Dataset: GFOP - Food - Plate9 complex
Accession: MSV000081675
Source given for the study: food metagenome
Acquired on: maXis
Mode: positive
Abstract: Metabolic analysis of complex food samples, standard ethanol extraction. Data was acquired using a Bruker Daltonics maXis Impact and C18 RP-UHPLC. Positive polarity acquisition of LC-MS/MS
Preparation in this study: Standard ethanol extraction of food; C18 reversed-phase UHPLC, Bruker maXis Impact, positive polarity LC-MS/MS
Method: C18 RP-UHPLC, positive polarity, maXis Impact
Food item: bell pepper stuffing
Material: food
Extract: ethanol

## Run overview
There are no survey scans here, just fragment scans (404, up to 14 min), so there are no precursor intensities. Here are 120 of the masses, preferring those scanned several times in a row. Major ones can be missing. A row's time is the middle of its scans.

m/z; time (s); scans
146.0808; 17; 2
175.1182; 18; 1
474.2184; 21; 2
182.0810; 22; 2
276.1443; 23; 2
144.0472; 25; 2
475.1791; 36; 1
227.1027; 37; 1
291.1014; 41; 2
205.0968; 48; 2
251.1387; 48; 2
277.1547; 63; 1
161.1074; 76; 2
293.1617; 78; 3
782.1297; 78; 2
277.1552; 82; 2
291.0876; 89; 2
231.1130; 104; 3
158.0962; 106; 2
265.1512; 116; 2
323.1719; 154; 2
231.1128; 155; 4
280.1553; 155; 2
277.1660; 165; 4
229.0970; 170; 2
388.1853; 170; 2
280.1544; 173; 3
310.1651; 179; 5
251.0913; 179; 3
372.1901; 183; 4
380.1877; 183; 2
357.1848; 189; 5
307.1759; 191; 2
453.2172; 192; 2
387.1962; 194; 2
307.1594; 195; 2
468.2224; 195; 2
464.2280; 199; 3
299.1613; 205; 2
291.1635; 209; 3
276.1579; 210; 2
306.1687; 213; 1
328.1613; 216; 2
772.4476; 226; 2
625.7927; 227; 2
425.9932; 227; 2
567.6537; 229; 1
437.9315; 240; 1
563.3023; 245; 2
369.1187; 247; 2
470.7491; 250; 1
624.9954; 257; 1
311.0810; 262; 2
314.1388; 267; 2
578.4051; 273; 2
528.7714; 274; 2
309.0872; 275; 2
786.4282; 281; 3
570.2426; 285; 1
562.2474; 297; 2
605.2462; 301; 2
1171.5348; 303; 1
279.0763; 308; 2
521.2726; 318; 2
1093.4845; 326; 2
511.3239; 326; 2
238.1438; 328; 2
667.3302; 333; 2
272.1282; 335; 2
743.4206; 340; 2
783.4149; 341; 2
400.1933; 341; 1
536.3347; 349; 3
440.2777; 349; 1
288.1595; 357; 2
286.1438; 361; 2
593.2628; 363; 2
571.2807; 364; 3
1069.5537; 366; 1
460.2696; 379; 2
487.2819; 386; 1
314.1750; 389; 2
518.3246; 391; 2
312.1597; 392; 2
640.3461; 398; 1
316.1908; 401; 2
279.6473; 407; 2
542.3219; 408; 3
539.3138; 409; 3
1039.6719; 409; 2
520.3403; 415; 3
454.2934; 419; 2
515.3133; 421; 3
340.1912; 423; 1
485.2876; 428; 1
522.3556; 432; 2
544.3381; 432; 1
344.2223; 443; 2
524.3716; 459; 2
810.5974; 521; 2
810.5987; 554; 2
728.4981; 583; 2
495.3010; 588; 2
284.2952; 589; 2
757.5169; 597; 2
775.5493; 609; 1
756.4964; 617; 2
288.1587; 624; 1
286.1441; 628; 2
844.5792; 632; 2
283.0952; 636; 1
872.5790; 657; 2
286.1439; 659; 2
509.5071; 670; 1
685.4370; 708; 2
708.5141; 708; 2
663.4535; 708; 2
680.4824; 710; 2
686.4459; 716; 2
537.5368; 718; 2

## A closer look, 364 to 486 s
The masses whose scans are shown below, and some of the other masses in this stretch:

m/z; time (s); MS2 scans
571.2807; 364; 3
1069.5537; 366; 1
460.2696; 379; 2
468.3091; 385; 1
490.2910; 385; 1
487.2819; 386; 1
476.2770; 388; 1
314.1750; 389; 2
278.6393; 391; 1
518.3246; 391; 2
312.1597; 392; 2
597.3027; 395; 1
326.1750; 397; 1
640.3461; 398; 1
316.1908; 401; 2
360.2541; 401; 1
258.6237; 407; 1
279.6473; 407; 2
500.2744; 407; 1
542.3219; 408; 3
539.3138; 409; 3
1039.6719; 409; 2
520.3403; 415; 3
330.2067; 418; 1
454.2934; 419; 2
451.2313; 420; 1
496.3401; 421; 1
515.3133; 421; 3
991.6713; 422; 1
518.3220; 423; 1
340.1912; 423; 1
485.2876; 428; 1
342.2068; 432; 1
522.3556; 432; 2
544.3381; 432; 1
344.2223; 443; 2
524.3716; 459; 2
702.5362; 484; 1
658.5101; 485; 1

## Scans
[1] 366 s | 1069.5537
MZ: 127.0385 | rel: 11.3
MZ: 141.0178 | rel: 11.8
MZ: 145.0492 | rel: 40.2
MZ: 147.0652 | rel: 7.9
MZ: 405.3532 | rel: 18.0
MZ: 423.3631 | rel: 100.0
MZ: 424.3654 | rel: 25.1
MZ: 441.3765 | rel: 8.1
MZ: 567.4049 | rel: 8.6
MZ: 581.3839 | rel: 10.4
By mass alone: 147.0652 C6H11O4+, 145.0492 C6H9O4+, 141.0178 C6H5O4+, 127.0385 C6H7O3+.

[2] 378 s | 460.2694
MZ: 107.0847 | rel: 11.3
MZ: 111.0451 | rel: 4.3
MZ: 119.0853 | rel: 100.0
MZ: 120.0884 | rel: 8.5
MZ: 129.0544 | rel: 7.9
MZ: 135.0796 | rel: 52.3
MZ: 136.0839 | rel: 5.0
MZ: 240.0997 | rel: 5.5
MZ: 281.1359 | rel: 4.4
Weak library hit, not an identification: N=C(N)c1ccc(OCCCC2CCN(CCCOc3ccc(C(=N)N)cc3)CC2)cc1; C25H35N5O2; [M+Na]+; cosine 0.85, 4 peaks. By mass alone: 129.0544 C6H9O3+, 119.0853 C9H11+, 107.0847 C8H11+.

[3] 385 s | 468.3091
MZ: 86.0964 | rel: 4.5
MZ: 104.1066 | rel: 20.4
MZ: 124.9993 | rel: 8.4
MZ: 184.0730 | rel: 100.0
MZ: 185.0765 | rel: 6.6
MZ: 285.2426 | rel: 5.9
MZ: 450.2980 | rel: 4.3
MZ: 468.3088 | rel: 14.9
LPC 14:0, C22H46NO7P, [M+H]+; lysophosphatidylcholine by its class-specific fragments. The spectrum gives chain length, not branching or attachment site.
Peaks:
- 468.3088 precursor
- 450.2980 C22H45NO6P+
- 285.2426 C17H33O3+
- 184.0730 C5H15NO4P+
- 124.9993 C2H6O4P+
- 104.1066 C5H14NO+
- 86.0964 C5H12N+

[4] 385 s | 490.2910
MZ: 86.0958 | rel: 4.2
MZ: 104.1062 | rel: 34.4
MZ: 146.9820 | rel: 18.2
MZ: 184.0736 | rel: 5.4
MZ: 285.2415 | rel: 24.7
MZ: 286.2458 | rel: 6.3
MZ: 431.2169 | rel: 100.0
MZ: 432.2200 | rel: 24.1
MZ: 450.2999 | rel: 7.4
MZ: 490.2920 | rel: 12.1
Comes out with scan 3, and together they fit one molecule, C22H46NO7P, as [M+H]+ there and [M+Na]+ here. Probably LPC 14:0, C22H46NO7P, as [M+Na]+. (p = 0.83).
Peaks:
- 490.2920 precursor
- 431.2169 C19H37NaO7P+
- 285.2415 C17H33O3+
- 146.9820 C2H5NaO4P+
- 104.1062 C5H14NO+
- 86.0958 C5H12N+

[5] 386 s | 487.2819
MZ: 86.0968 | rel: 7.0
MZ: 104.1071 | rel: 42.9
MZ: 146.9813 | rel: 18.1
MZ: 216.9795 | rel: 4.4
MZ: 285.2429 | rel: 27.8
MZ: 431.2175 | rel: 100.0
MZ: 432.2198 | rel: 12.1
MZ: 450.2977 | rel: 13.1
Mass differences fit C4H8 to 431.2175. By mass alone: 104.1071 C5H14NO+. Commonly read as 104.1071 (choline), though other structures fit.

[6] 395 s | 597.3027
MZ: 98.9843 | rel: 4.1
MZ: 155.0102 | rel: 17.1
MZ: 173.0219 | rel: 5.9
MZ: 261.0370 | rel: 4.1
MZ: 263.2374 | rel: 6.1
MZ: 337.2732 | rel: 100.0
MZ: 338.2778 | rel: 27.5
A weak lead: LPI 18:2, C27H49O12P, [M+H]+. (p = 0.67).
Peaks:
- 337.2732 C21H37O3+
- 261.0370 C6H14O9P+
- 155.0102 C3H8O5P+
- 98.9843 H4O4P+

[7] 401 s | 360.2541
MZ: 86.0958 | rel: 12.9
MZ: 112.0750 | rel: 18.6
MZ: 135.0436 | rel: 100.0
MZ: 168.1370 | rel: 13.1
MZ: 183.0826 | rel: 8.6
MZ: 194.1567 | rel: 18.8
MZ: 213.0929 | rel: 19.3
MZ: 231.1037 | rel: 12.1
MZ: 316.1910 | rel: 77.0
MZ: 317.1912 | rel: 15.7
Best ion formula, uncertain: C22H34NO3+. (p = 0.68).
Peaks:
- 316.1910 C19H26NO3+
- 168.1370 C10H18NO+
- 135.0436 C8H7O2+
- 112.0750 C6H10NO+
- 86.0958 C5H12N+

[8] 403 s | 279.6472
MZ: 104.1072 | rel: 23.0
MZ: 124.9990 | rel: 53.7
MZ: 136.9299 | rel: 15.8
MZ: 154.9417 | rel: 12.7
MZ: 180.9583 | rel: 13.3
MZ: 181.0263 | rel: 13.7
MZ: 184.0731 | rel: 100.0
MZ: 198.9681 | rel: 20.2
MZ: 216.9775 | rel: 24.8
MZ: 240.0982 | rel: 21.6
Unassigned.

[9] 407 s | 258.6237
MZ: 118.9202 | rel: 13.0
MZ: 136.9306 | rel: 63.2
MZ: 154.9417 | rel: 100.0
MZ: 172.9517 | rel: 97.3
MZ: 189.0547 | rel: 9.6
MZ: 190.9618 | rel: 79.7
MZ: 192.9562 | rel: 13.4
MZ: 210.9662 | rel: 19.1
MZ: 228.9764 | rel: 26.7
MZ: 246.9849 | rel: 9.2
Likely inorganic or metal-containing ion. (p = 0.80)

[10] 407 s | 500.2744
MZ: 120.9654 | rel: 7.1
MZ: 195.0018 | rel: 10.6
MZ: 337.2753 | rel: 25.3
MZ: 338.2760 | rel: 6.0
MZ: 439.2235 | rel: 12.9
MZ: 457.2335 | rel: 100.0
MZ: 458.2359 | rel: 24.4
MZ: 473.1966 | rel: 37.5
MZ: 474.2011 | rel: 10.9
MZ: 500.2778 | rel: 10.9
Ion formula C23H44NNaO7P+; adduct and structure open. A better scan would help confirm this.

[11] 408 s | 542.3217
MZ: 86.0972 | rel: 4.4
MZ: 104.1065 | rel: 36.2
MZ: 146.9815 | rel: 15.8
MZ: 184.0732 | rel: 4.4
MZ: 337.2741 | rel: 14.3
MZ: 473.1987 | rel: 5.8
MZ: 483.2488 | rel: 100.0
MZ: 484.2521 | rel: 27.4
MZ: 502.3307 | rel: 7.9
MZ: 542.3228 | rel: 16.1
Ion formula C26H50NNaO7P+; adduct and structure open.

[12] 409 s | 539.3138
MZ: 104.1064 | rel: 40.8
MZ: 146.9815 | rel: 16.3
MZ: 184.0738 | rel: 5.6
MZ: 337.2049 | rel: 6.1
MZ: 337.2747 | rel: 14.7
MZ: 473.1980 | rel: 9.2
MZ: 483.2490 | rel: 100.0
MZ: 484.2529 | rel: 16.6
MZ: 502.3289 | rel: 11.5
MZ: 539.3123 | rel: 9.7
Mass differences fit C4H8 to 483.2490. By mass alone: 104.1064 C5H14NO+. Commonly read as 104.1064 (choline), though other structures fit.

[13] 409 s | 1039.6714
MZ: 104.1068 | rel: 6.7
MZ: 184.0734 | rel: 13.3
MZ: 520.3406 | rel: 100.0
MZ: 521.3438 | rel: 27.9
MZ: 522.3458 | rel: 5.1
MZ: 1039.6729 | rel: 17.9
Best ion formula, uncertain: C52H101N2O14P2+. Much of the strong signal is not assigned to this ion.

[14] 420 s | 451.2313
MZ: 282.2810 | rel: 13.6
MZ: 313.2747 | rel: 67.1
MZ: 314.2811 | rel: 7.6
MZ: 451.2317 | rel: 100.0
Best ion formula, uncertain: C22H36NaO8+. This ion alone may not settle the call.

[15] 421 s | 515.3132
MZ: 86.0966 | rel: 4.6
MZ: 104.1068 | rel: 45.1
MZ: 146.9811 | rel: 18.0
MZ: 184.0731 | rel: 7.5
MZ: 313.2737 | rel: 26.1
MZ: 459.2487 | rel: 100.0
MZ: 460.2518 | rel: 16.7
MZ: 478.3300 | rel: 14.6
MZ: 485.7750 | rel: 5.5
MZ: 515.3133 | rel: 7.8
Mass differences fit C4H8 to 459.2487. By mass alone: 104.1068 C5H14NO+. Commonly read as 104.1068 (choline), though other structures fit.

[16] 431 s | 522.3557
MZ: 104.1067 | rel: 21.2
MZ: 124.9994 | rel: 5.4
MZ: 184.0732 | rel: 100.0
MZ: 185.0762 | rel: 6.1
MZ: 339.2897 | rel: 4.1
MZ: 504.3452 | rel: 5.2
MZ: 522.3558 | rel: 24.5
lysophosphatidylcholine; LPC 18:1; C26H52NO7P; [M+H]+. The chain is known only by its carbons and double bonds.
Peaks:
- 522.3558 precursor
- 504.3452 C26H51NO6P+
- 184.0732 C5H15NO4P+
- 124.9994 C2H6O4P+
- 104.1067 C5H14NO+

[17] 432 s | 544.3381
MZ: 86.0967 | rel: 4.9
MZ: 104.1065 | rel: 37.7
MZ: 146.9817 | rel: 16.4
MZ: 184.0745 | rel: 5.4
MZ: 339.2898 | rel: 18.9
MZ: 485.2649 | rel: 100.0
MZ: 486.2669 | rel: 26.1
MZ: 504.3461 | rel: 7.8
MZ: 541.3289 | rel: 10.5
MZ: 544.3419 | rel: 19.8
Elutes with scan 16, and the two masses fit one molecule, C26H52NO7P, as [M+H]+ there and [M+Na]+ here. That would make the ion C26H52NNaO7P+.

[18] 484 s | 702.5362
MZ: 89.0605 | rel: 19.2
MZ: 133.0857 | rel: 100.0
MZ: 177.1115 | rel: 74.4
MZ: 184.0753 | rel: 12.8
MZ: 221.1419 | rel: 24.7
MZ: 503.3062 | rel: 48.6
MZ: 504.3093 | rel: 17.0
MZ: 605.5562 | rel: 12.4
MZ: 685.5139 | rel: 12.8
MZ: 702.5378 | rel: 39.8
Best ion formula, uncertain: C35H76NO12+. (p = 0.63).
Peaks:
- 702.5378 precursor
- 503.3062 C22H47O12+
- 184.0753 C12H10NO+
- 177.1115 C8H17O4+
- 133.0857 C6H13O3+
Candidates for C35H72O12 [M+NH4]+, with the chance of each:
- CCCCCCCCCCCCCOCCOCCOCCOCCOCCOCCOCCOCCOCCOCCOCCO: 26%
- CCCCCCCCCCCC(C)OCCOCCOCCOCCOCCOCCOCCOCCOCCOCCOCCO (in silico): 4%
- none of these: 70%

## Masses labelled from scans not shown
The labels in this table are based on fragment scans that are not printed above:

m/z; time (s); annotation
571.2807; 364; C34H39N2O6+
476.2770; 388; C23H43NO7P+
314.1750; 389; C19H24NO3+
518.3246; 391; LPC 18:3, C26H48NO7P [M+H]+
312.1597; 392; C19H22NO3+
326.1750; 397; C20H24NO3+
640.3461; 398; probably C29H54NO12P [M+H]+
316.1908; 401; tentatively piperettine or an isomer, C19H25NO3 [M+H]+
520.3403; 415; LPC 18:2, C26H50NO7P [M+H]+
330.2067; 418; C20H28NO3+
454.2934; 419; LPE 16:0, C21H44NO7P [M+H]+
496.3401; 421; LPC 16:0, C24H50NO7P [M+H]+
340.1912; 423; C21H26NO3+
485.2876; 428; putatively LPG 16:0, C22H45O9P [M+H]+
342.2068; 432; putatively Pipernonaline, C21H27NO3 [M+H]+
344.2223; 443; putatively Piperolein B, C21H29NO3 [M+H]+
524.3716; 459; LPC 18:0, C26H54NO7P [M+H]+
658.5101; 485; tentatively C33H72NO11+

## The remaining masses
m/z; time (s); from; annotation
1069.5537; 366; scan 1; unknown
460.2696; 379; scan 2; unknown
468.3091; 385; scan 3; LPC 14:0, C22H46NO7P [M+H]+
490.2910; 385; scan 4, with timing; probably [M+Na]+ of the molecule that gives 468.3091 (LPC 14:0)
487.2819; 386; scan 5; unknown
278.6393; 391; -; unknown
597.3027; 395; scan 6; tentatively LPI 18:2, C27H49O12P [M+H]+
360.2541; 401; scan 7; tentatively C22H34NO3+
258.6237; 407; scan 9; probably an inorganic or metal-containing ion
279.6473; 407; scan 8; unknown
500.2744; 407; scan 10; probably C23H44NNaO7P+
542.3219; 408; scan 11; probably C26H50NNaO7P+
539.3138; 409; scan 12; unknown
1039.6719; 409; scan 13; tentatively C52H101N2O14P2+ (the spectrum may be mixed)
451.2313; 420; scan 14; tentatively C22H36NaO8+
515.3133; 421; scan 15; unknown
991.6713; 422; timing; probably [2M+H]+ of the molecule that gives 496.3401 (LPC 16:0)
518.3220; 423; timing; probably [M+Na]+ of the molecule that gives 496.3401 (LPC 16:0)
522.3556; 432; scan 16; LPC 18:1, C26H52NO7P [M+H]+
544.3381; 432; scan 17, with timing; probably [M+Na]+ of the molecule that gives 522.3556 (LPC 18:1)
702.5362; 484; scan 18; tentatively C35H76NO12+

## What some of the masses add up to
- At 385 s, 2 masses probably come from one molecule, LPC 14:0 (C22H46NO7P): 468.3091 [M+H]+ and 490.2910 [M+Na]+.
- At 421 s, 3 masses probably come from one molecule, LPC 16:0 (C24H50NO7P): 496.3401 [M+H]+, 518.3220 [M+Na]+ and 991.6713 [2M+H]+.
- At 432 s, 2 masses probably come from one molecule, LPC 18:1 (C26H52NO7P): 522.3556 [M+H]+ and 544.3381 [M+Na]+.